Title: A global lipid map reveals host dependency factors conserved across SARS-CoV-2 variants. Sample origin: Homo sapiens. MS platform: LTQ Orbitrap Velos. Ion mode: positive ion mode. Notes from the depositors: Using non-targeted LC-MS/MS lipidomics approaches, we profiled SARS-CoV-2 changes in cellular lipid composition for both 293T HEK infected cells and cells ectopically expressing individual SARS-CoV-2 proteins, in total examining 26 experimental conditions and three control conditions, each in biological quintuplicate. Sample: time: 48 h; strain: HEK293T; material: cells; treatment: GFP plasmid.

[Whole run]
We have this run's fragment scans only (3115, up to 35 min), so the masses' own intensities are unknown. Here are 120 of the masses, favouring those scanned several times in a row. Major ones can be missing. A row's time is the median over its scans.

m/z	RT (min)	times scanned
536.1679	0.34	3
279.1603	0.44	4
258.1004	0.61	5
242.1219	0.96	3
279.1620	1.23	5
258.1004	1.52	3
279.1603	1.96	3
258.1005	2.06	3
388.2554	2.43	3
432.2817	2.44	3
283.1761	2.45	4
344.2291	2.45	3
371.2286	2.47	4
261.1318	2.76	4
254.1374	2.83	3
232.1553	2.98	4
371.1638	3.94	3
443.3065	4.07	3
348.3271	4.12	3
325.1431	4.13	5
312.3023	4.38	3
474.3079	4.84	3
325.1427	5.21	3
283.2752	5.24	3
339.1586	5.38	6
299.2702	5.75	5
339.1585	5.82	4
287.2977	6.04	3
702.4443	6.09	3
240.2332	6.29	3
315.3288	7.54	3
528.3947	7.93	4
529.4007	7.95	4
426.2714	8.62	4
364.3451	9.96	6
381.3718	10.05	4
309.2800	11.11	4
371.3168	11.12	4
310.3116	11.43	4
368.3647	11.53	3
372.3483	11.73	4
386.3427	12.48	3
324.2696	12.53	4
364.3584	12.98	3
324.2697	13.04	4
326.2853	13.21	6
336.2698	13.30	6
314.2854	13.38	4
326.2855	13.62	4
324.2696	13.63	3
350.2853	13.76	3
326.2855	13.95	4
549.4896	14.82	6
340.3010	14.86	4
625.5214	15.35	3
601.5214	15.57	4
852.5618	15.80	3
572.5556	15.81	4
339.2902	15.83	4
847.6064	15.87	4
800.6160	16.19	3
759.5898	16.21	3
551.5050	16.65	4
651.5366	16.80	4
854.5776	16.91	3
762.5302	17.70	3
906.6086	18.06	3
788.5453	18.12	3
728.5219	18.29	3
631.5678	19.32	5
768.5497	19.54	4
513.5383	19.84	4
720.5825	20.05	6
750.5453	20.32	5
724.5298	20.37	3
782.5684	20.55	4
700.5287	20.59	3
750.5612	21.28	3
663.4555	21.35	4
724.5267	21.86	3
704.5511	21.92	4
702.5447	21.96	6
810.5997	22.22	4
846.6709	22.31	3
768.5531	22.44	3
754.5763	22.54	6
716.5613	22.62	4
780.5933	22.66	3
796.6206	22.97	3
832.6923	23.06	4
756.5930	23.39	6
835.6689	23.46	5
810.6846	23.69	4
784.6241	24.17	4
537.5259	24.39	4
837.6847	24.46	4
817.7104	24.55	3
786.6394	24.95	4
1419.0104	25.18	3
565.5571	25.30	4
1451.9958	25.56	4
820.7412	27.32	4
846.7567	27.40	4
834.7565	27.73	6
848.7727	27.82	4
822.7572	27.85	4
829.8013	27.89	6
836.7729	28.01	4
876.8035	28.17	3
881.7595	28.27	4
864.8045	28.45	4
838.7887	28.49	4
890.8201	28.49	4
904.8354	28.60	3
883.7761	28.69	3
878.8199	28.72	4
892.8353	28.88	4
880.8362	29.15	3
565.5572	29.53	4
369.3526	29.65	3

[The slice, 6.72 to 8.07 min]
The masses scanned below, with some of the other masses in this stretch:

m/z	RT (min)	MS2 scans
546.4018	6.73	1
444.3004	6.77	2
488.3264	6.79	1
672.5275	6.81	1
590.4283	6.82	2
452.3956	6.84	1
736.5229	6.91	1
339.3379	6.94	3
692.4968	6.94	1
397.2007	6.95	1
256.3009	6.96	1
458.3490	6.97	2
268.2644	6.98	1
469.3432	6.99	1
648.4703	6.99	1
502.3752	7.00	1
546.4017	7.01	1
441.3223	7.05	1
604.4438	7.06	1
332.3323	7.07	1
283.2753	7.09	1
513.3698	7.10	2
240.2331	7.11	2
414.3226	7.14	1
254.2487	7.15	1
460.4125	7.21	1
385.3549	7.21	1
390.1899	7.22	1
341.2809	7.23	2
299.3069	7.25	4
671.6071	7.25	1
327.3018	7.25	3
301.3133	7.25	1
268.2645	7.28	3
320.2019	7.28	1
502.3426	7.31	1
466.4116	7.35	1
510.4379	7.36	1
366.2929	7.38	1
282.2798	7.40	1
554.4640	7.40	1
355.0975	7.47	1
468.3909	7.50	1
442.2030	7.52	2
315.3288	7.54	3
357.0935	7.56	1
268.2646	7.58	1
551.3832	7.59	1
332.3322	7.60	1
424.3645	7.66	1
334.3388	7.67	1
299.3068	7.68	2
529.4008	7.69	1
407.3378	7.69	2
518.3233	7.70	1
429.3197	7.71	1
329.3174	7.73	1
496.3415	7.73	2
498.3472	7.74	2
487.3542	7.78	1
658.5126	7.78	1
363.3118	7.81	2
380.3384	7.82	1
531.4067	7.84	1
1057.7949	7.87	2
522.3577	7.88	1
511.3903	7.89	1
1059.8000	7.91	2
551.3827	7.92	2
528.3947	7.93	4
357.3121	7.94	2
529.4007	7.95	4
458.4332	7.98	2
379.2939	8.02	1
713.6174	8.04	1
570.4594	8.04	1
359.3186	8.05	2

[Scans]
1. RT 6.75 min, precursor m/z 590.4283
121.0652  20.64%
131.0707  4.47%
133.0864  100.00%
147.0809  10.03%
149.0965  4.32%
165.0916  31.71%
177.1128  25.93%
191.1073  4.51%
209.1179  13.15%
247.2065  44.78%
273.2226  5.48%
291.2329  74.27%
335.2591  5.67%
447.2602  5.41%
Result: [M+NH4]+ of C31H56O9; a weak lead is CCCCCCCCCc1ccc(OCCOCCOCCOCCOCCOCCOCCOCCO)cc1 or something close to it.
Assigned peaks:
- 447.2602 = C22H39O9+
- 291.2329 = C19H31O2+
- 273.2226 = C19H29O+
- 247.2065 = C17H27O+
- 209.1179 = C12H17O3+
- 191.1073 = C12H15O2+
- 165.0916 = C10H13O2+
- 149.0965 = C10H13O+
- 147.0809 = C10H11O+
- 131.0707 = C6H11O3+
- 121.0652 = C8H9O+
Structure candidates for C31H56O9 [M+NH4]+, most likely first:
- CCCCCCCCCc1ccc(OCCOCCOCCOCCOCCOCCOCCOCCO)cc1 0.32
- CCCCCCC(C)(C)c1ccc(OCCOCCOCCOCCOCCOCCOCCOCCO)cc1 0.06
- CCC(C)CCC(CC)c1ccc(OCCOCCOCCOCCOCCOCCOCCOCCO)cc1 0.04
- CCCCC(CCCC)c1ccc(OCCOCCOCCOCCOCCOCCOCCOCCO)cc1 0.04
- CCCCCC(C)(CC)c1ccc(OCCOCCOCCOCCOCCOCCOCCOCCO)cc1 0.03
- other 0.51

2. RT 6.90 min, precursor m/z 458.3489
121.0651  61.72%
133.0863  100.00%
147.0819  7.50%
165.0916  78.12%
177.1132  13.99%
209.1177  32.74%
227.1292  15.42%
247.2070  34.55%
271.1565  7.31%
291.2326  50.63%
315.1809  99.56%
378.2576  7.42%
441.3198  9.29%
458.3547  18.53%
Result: Likely formula C25H44O6 ([M+NH4]+, ion C25H48NO6+). Likely class: Benzene and substituted derivatives.
Assigned peaks:
- 315.1809 = C16H27O6+
- 247.2070 = C17H27O+
- 227.1292 = C12H19O4+
- 209.1177 = C12H17O3+
- 165.0916 = C10H13O2+
- 147.0819 = C10H11O+
- 121.0651 = C8H9O+
Structure candidates for C25H44O6 [M+NH4]+, most likely first:
- CCCCCCC(C)(C)c1ccc(OCCOCCOCCOCCOCCO)cc1 0.43
- CCCCCCCCCc1ccc(OCCOCCOCCOCCOCCO)cc1 0.11
- CCCCCC(C)(CC)c1ccc(OCCOCCOCCOCCOCCO)cc1 0.04
- CCC(C)CCC(CC)c1ccc(OCCOCCOCCOCCOCCO)cc1 0.04
- other 0.38

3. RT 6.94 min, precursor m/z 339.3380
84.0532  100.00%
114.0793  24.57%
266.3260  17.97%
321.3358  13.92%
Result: Tentative composition C21H43N2O+. This scan alone may not settle the call. Some main peaks are unassigned, so the spectrum may be mixed.

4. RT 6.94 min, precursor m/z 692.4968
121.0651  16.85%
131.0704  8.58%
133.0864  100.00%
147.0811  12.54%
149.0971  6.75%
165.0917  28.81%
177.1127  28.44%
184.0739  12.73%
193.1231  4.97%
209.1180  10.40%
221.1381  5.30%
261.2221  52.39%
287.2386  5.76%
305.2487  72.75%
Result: Likely formula C36H66O11 ([M+NH4]+, ion C36H70NO11+).
Assigned peaks:
- 305.2487 = C20H33O2+
- 287.2386 = C20H31O+
- 261.2221 = C18H29O+
- 221.1381 = C10H21O5+
- 209.1180 = C12H17O3+
- 193.1231 = C12H17O2+
- 177.1127 = C8H17O4+
- 165.0917 = C10H13O2+
- 149.0971 = C10H13O+
- 147.0811 = C10H11O+
- 133.0864 = C6H13O3+
- 131.0704 = C6H11O3+
- 121.0651 = C8H9O+
Structure candidates for C36H66O11 [M+NH4]+, most likely first:
- CCCCCCCCCCc1ccc(OCCOCCOCCOCCOCCOCCOCCOCCOCCOCCO)cc1 (in silico) 0.19
- CCCCCCCCCCc1ccccc1OCCOCCOCCOCCOCCOCCOCCOCCOCCOCCO 0.04
- other 0.77

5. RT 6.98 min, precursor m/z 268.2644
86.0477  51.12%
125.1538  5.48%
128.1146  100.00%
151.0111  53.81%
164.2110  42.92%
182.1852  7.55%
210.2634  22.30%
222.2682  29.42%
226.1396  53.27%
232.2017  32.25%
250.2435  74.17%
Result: Tentative composition C17H34NO+. This scan alone may not settle the call. Some main peaks are unassigned, so the spectrum may be mixed.

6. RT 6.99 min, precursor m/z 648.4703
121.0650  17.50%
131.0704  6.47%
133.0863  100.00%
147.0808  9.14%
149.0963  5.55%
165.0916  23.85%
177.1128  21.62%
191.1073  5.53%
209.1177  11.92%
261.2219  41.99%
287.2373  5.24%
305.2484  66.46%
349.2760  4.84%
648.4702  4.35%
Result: Likely formula C34H62O10 ([M+NH4]+, ion C34H66NO10+).
Assigned peaks:
- 648.4702 = precursor
- 349.2760 = C22H37O3+
- 305.2484 = C20H33O2+
- 287.2373 = C20H31O+
- 261.2219 = C18H29O+
- 209.1177 = C12H17O3+
- 191.1073 = C12H15O2+
- 165.0916 = C10H13O2+
- 149.0963 = C10H13O+
- 147.0808 = C10H11O+
- 131.0704 = C6H11O3+
- 121.0650 = C8H9O+
Structure candidates for C34H62O10 [M+NH4]+, most likely first:
- CCCCCCCCCCc1ccc(OCCOCCOCCOCCOCCOCCOCCOCCOCCO)cc1 (in silico) 0.15
- other 0.85

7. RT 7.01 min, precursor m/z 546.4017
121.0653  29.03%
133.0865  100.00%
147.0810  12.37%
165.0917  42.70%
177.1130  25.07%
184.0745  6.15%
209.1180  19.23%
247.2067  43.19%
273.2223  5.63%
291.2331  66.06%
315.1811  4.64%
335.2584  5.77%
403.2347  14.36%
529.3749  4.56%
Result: [M+NH4]+ of C29H52O8; a weak lead is CCCCCCCCCc1ccc(OCCOCCOCCOCCOCCOCCOCCO)cc1 or something close to it.
Assigned peaks:
- 529.3749 = C29H53O8+
- 403.2347 = C20H35O8+
- 315.1811 = C16H27O6+
- 291.2331 = C19H31O2+
- 273.2223 = C19H29O+
- 247.2067 = C17H27O+
- 209.1180 = C12H17O3+
- 165.0917 = C10H13O2+
- 147.0810 = C10H11O+
- 121.0653 = C8H9O+
Structure candidates for C29H52O8 [M+NH4]+, most likely first:
- CCCCCCCCCc1ccc(OCCOCCOCCOCCOCCOCCOCCO)cc1 0.21
- CCCCCCC(C)(C)c1ccc(OCCOCCOCCOCCOCCOCCOCCO)cc1 0.17
- other 0.62

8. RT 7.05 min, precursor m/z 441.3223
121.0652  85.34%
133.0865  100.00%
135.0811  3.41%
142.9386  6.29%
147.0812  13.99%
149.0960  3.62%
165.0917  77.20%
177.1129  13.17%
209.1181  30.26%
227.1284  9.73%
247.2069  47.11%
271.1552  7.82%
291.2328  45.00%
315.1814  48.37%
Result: Comes out with scan 2, and together they fit one molecule, C25H44O6, as [M+NH4]+ there and [M+H]+ here. [M+H]+ of C25H44O6; a weak lead is CCCCCCCCCc1ccc(OCCOCCOCCOCCOCCO)cc1 or something close to it. Likely class: Phenol ethers.
Assigned peaks:
- 315.1814 = C16H27O6+
- 291.2328 = C19H31O2+
- 271.1552 = C14H23O5+
- 247.2069 = C17H27O+
- 227.1284 = C12H19O4+
- 209.1181 = C12H17O3+
- 165.0917 = C10H13O2+
- 147.0812 = C10H11O+
- 121.0652 = C8H9O+
Structure candidates for C25H44O6 [M+H]+, most likely first:
- CCCCCCCCCc1ccc(OCCOCCOCCOCCOCCO)cc1 0.21
- CCCCCCC(C)(C)c1ccc(OCCOCCOCCOCCOCCO)cc1 0.09
- CCC(C)CCC(CC)c1ccc(OCCOCCOCCOCCOCCO)cc1 0.04
- other 0.66

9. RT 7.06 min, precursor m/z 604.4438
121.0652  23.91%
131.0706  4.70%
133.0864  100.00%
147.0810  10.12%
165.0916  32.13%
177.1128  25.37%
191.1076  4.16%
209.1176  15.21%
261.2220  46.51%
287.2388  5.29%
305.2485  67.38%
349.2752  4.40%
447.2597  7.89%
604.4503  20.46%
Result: Likely formula C32H58O9 ([M+NH4]+, ion C32H62NO9+).
Assigned peaks:
- 604.4503 = precursor
- 447.2597 = C22H39O9+
- 305.2485 = C20H33O2+
- 287.2388 = C20H31O+
- 261.2220 = C18H29O+
- 209.1176 = C12H17O3+
- 191.1076 = C12H15O2+
- 165.0916 = C10H13O2+
- 147.0810 = C10H11O+
- 131.0706 = C6H11O3+
- 121.0652 = C8H9O+
Structure candidates for C32H58O9 [M+NH4]+, most likely first:
- CCCCCCCCCCc1ccc(OCCOCCOCCOCCOCCOCCOCCOCCO)cc1 (in silico) 0.07
- CCCCCCCC(C)(C)c1ccc(OCCOCCOCCOCCOCCOCCOCCOCCO)cc1 (in silico) 0.04
- other 0.89

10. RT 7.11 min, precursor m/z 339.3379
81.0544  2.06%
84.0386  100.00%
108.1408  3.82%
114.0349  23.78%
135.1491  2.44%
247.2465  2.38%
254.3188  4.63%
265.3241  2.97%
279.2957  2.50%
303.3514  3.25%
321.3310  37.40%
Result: Tentative composition C21H43N2O+. This scan alone may not settle the call. Some main peaks are unassigned, so the spectrum may be mixed.

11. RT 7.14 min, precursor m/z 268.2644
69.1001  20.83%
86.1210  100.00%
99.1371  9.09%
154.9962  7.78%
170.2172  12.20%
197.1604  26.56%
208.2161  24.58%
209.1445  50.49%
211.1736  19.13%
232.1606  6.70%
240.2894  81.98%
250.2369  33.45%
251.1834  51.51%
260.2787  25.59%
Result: Ion formula C17H34NO+; adduct and structure open. This scan alone may not settle the call. Some main peaks are unassigned, so the spectrum may be mixed.

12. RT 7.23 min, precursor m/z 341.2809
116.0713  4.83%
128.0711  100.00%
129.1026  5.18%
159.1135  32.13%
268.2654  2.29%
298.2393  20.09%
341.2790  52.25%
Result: Ion formula C19H37N2O3+; adduct and structure open.
Assigned peaks:
- 341.2790 = precursor
- 298.2393 = C17H32NO3+
- 159.1135 = C7H15N2O2+
- 129.1026 = C6H13N2O+
- 128.0711 = C6H10NO2+
- 116.0713 = C5H10NO2+

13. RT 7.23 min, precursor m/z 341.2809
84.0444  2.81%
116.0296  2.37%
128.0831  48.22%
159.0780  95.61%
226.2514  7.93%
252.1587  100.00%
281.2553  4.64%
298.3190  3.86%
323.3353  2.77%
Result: Ion formula C19H37N2O3+; adduct and structure open. This scan alone may not settle the call. Some main peaks are unassigned, so the spectrum may be mixed.

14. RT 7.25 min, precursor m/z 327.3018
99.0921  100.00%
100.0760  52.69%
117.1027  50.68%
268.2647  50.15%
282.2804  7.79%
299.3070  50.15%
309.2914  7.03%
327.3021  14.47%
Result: Likely formula C19H38N2O2 ([M+H]+, ion C19H39N2O2+).
Assigned peaks:
- 327.3021 = precursor
- 309.2914 = C19H37N2O+
- 299.3070 = C18H39N2O+
- 282.2804 = C18H36NO+
- 268.2647 = C17H34NO+
- 117.1027 = C5H13N2O+
- 100.0760 = C5H10NO+
- 99.0921 = C5H11N2+
Structure candidates for C19H38N2O2 [M+H]+, most likely first:
- CCCCCCCCCCCCCC(=O)NCCCCNC=O (in silico) 0.07
- CCCCCCCCCCCCCC(=O)NCCCNC(C)=O (in silico) 0.03
- CCCCCCCCCCCCCC(=O)NCCCN(C)C=O (in silico) 0.03
- other 0.87

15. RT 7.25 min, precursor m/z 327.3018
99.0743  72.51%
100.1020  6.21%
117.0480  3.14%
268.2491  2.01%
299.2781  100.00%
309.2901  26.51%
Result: Tentative composition C19H39N2O2+. Some main peaks are unassigned, so the spectrum may be mixed.

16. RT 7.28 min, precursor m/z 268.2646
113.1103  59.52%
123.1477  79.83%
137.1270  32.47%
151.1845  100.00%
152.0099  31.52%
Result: Tentative composition C17H34NO+. This scan alone may not settle the call. Some main peaks are unassigned, so the spectrum may be mixed.

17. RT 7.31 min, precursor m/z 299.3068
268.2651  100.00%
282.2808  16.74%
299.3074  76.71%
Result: Likely formula C18H38N2O ([M+H]+, ion C18H39N2O+).
Assigned peaks:
- 299.3074 = precursor
- 282.2808 = C18H36NO+
- 268.2651 = C17H34NO+
Structure candidates for C18H38N2O [M+H]+, most likely first:
- N-[3-(methylamino)propyl]tetradecanamide, CCCCCCCCCCCCCC(=O)NCCCNC 0.44
- other 0.56

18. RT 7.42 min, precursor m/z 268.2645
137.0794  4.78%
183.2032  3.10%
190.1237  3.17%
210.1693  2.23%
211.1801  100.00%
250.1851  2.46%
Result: Tentative composition C17H34NO+. This scan alone may not settle the call. Some main peaks are unassigned, so the spectrum may be mixed.

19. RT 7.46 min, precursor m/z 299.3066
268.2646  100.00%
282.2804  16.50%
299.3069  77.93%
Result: Likely formula C18H38N2O ([M+H]+, ion C18H39N2O+).
Assigned peaks:
- 299.3069 = precursor
- 282.2804 = C18H36NO+
- 268.2646 = C17H34NO+
Structure candidates for C18H38N2O [M+H]+, most likely first:
- N-[3-(methylamino)propyl]tetradecanamide, CCCCCCCCCCCCCC(=O)NCCCNC 0.42
- other 0.58

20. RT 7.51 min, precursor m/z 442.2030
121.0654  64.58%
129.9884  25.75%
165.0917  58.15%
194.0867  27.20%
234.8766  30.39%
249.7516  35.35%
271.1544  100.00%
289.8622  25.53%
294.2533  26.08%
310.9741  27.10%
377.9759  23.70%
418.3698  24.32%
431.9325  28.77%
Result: Small ions: 165.0917 C10H13O2+, 121.0654 C8H9O+. Formula: undetermined. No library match.

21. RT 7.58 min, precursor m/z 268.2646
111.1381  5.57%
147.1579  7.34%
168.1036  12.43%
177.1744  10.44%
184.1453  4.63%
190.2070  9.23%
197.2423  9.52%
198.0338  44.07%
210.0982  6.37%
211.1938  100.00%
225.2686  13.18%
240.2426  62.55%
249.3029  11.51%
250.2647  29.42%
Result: Tentative composition C17H34NO+.

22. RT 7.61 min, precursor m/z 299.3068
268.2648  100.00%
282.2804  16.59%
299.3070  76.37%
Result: Likely formula C18H38N2O ([M+H]+, ion C18H39N2O+).
Assigned peaks:
- 299.3070 = precursor
- 282.2804 = C18H36NO+
- 268.2648 = C17H34NO+
Structure candidates for C18H38N2O [M+H]+, most likely first:
- N-[3-(methylamino)propyl]tetradecanamide, CCCCCCCCCCCCCC(=O)NCCCNC 0.42
- other 0.58

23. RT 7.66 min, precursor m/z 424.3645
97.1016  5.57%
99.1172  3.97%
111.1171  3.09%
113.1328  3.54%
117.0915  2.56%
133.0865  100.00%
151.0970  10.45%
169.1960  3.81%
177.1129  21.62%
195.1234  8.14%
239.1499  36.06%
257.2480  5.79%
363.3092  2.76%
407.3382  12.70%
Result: Likely Laureth-5, CCCCCCCCCCCCOCCOCCOCCOCCOCCO or a close isomer (C22H46O6, [M+NH4]+). Likely class: Organooxygen compounds.
Assigned peaks:
- 407.3382 = C22H47O6+
- 239.1499 = C10H23O6+
- 195.1234 = C8H19O5+
- 151.0970 = C6H15O4+
- 97.1016 = C7H13+

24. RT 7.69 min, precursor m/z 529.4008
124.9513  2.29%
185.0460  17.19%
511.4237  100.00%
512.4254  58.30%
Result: Tentative composition C32H53N2O4+. This scan alone may not settle the call. Some main peaks are unassigned, so the spectrum may be mixed.

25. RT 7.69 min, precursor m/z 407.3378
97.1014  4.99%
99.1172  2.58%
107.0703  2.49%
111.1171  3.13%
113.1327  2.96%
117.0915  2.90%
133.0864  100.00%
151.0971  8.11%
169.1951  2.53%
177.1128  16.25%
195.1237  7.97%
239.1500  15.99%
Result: Comes out with scan 23, and the two masses fit one molecule, C22H46O6, as [M+NH4]+ there and [M+H]+ here. [M+H]+ of C22H46O6. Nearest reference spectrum Laureth-5, CCCCCCCCCCCCOCCOCCOCCOCCOCCO; the fit is partial, so an isomer is as likely. The spectrum does not place double bonds or branches. Class: Organic oxygen compounds / Organooxygen compounds.
Assigned peaks:
- 239.1500 = C10H23O6+
- 195.1237 = C8H19O5+
- 169.1951 = C12H25+
- 151.0971 = C6H15O4+
- 117.0915 = C6H13O2+
- 113.1327 = C8H17+
- 111.1171 = C8H15+
- 99.1172 = C7H15+
- 97.1014 = C7H13+

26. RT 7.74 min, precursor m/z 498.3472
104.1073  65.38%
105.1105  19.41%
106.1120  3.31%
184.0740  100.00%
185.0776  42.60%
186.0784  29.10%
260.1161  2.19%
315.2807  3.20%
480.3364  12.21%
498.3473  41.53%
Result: Tentative composition C24H51NO7P+. What was isolated is the M+2 isotope of that ion.

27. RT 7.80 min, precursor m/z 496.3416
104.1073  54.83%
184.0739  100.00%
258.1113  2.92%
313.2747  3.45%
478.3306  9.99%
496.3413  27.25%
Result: lysophosphatidylcholine; LPC 16:0; C24H50NO7P; [M+H]+.
Assigned peaks:
- 496.3413 = precursor
- 478.3306 = C24H49NO6P+
- 184.0739 = C5H15NO4P+
- 104.1073 = C5H14NO+

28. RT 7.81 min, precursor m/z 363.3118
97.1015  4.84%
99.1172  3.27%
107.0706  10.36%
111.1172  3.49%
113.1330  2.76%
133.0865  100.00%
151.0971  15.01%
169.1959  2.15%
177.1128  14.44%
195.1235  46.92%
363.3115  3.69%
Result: C20H42O5, seen as [M+H]+. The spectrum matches 3,6,9,12-Tetraoxatetracosan-1-ol, CCCCCCCCCCCCOCCOCCOCCOCCO (MSI level 2). Chain isomers are possible.
Assigned peaks:
- 363.3115 = precursor
- 195.1235 = C8H19O5+
- 169.1959 = C12H25+
- 151.0971 = C6H15O4+

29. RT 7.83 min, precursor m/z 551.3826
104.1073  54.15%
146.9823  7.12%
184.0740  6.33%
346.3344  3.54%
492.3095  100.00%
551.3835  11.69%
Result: Tentative composition C32H52N2NaO4+. Another ion of the same compound would help confirm this.
Assigned peaks:
- 551.3835 = precursor
- 492.3095 = C29H43NNaO4+
- 104.1073 = C5H14NO+

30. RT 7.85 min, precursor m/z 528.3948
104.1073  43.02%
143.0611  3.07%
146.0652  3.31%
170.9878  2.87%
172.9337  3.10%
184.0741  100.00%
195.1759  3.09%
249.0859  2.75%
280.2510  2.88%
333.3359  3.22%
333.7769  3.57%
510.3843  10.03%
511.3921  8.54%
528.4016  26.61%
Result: Precursor loses H2O to 510.3843. Small ions: 104.1073 C5H14NO+. Often a marker: 104.1073 (choline); isomers are possible. Formula: undetermined. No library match.

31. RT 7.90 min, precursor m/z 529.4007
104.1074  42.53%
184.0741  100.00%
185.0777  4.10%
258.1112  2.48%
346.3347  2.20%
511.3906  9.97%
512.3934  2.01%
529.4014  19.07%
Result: Formula candidates: C32H53N2O4+, score 0.77. If right, neutral C32H52N2O4, [M+H]+. If C32H53N2O4+: assigned product ions: 511.3906 C32H51N2O3+, 104.1074 C5H14NO+. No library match.

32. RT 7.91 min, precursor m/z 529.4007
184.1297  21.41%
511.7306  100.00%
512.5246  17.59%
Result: Tentative composition C32H53N2O4+. This scan alone may not settle the call. Some main peaks are unassigned, so the spectrum may be mixed.

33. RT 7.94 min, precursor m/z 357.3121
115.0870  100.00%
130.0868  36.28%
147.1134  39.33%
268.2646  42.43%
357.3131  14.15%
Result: Ion formula C20H41N2O3+; adduct and structure open. Likely class: Carboxylic acids and derivatives.
Assigned peaks:
- 357.3131 = precursor
- 268.2646 = C17H34NO+
- 147.1134 = C6H15N2O2+
- 130.0868 = C6H12NO2+
- 115.0870 = C5H11N2O+

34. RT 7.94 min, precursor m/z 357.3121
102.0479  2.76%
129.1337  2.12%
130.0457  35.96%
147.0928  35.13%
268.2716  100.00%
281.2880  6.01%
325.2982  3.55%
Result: Ion formula C20H41N2O3+; adduct and structure open. This scan alone may not settle the call.

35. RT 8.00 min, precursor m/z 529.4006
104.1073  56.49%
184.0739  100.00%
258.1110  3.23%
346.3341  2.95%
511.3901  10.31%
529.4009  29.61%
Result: Precursor loses H2O to 511.3901. Formula candidates: C32H53N2O4+, score 0.77; C25H58N2O7P+, score 0.14. If right, neutral C32H52N2O4, [M+H]+. If C32H53N2O4+: fragment formulas: 511.3901 C32H51N2O3+, 104.1073 C5H14NO+. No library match.

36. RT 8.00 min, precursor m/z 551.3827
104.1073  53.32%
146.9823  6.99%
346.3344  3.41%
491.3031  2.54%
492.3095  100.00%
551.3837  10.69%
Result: Precursor loses C3H9N to 492.3095. Small ions: 104.1073 C5H14NO+. Often a marker: 104.1073 (choline); isomers are possible. Formula: undetermined. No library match.

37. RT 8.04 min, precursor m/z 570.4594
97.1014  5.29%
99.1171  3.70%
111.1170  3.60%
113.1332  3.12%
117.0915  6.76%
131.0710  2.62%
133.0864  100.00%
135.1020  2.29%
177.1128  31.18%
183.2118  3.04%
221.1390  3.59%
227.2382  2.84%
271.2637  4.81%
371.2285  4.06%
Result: Likely formula C29H60O9 ([M+NH4]+, ion C29H64NO9+). Likely class: Organooxygen compounds.
Assigned peaks:
- 371.2285 = C16H35O9+
- 271.2637 = C17H35O2+
- 177.1128 = C8H17O4+
- 133.0864 = C6H13O3+
- 117.0915 = C6H13O2+
- 97.1014 = C7H13+
Structure candidates for C29H60O9 [M+NH4]+, most likely first:
- CCCCCCCCCCCC(C)OCCOCCOCCOCCOCCOCCOCCOCCO 0.27
- CCCCCCCCCCCCCOCCOCCOCCOCCOCCOCCOCCOCCO 0.18
- other 0.55

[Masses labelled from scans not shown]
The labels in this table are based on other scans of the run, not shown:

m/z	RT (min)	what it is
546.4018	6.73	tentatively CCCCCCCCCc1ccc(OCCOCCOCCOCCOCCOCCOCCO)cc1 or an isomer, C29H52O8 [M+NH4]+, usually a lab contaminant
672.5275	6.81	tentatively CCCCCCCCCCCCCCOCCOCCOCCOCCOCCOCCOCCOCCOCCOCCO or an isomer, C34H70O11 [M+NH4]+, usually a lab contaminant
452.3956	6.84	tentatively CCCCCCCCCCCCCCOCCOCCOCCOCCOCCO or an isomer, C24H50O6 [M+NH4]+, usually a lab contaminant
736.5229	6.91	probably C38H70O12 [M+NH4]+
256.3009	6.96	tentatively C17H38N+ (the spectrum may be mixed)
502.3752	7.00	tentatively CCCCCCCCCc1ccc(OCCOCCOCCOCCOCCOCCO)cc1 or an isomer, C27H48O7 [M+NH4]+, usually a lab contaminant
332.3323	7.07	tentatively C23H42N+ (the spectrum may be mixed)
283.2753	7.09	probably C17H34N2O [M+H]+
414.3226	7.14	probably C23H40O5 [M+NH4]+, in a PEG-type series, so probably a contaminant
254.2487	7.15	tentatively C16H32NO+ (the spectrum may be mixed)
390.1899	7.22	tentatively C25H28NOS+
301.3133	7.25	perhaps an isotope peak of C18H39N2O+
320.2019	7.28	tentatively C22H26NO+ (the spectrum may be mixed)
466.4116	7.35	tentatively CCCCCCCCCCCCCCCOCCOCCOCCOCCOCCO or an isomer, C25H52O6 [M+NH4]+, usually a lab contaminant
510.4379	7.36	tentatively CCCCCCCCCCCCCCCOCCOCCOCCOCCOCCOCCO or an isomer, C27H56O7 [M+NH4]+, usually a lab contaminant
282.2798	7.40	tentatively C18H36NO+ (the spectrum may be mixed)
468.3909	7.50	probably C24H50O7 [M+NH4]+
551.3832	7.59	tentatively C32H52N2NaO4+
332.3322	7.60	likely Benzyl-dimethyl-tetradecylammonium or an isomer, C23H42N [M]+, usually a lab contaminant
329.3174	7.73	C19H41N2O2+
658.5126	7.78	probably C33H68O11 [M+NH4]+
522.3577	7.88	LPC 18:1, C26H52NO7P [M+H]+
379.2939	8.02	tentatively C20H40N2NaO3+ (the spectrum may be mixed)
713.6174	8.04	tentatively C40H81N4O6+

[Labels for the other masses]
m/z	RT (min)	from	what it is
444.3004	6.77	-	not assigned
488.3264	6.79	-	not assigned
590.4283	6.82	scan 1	tentatively CCCCCCCCCc1ccc(OCCOCCOCCOCCOCCOCCOCCOCCO)cc1 or an isomer, C31H56O9 [M+NH4]+, usually a lab contaminant
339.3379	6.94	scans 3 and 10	tentatively C21H43N2O+ (the spectrum may be mixed)
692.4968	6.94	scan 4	probably C36H66O11 [M+NH4]+
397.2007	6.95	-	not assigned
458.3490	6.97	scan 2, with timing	probably [M+NH4]+ of the molecule that gives 441.3223 (tentatively CCCCCCCCCc1ccc(OCCOCCOCCOCCOCCO)cc1 or an isomer), usually a lab contaminant
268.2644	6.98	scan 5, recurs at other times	tentatively C17H34NO+ (the spectrum may be mixed) (perhaps background, or a peak's tail)
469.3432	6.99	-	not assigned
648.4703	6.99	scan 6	probably C34H62O10 [M+NH4]+
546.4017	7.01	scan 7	tentatively CCCCCCCCCc1ccc(OCCOCCOCCOCCOCCOCCOCCO)cc1 or an isomer, C29H52O8 [M+NH4]+, usually a lab contaminant
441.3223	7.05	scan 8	tentatively CCCCCCCCCc1ccc(OCCOCCOCCOCCOCCO)cc1 or an isomer, C25H44O6 [M+H]+, usually a lab contaminant
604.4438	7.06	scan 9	probably C32H58O9 [M+NH4]+
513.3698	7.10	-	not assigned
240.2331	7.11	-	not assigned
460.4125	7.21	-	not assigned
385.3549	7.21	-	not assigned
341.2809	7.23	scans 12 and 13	C19H37N2O3+
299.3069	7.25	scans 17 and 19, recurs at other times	probably C18H38N2O [M+H]+ (perhaps background, or a peak's tail)
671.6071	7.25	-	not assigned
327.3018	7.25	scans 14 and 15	probably C19H38N2O2 [M+H]+
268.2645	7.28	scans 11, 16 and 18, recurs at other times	probably C17H34NO+ (the spectrum may be mixed) (perhaps background, or a peak's tail)
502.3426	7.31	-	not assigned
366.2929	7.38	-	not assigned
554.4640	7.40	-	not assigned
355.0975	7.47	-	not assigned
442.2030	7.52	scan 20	not assigned
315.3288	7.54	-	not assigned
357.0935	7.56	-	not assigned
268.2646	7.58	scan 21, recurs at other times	tentatively C17H34NO+ (perhaps background, or a peak's tail)
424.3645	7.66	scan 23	likely Laureth-5 or an isomer, C22H46O6 [M+NH4]+, usually a lab contaminant
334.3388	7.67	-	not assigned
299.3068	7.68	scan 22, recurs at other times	probably C18H38N2O [M+H]+ (perhaps background, or a peak's tail)
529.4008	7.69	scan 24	tentatively C32H53N2O4+ (the spectrum may be mixed)
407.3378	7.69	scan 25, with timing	probably [M+H]+ of the molecule that gives 424.3645 (likely Laureth-5 or an isomer), usually a lab contaminant
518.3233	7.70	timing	probably [M+Na]+ of the molecule that gives 496.3415 (LPC 16:0)
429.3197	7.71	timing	probably [M+Na]+ of the molecule that gives 424.3645 (likely Laureth-5 or an isomer), usually a lab contaminant
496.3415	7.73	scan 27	LPC 16:0, C24H50NO7P [M+H]+
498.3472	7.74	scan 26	perhaps an isotope peak of C24H51NO7P+
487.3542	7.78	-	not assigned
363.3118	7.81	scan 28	putatively 3,6,9,12-Tetraoxatetracosan-1-ol or an isomer, C20H42O5 [M+H]+, usually a lab contaminant
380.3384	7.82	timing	probably [M+NH4]+ of the molecule that gives 363.3118 (putatively 3,6,9,12-Tetraoxatetracosan-1-ol or an isomer), usually a lab contaminant
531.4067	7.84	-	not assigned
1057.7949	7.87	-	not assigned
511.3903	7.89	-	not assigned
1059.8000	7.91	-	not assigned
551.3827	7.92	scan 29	tentatively C32H52N2NaO4+
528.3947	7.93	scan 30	not assigned
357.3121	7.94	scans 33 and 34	C20H41N2O3+
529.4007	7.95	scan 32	tentatively C32H53N2O4+ (the spectrum may be mixed)
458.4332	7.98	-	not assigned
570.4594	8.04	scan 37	probably C29H60O9 [M+NH4]+, in a PEG-type series, so probably a contaminant
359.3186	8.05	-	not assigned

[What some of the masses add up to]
- At 7.05 min, 2 masses probably come from one molecule, tentatively CCCCCCCCCc1ccc(OCCOCCOCCOCCOCCO)cc1 or an isomer (C25H44O6), usually a lab contaminant: 441.3223 [M+H]+ and 458.3490 [M+NH4]+.
- At 7.66 min, 3 masses probably come from one molecule, likely Laureth-5 or an isomer (C22H46O6), usually a lab contaminant: 424.3645 [M+NH4]+, 407.3378 [M+H]+ and 429.3197 [M+Na]+.
- At 7.73 min, 2 masses probably come from one molecule, LPC 16:0 (C24H50NO7P): 496.3415 [M+H]+ and 518.3233 [M+Na]+.
- At 7.81 min, 2 masses probably come from one molecule, putatively 3,6,9,12-Tetraoxatetracosan-1-ol or an isomer (C20H42O5), usually a lab contaminant: 363.3118 [M+H]+ and 380.3384 [M+NH4]+.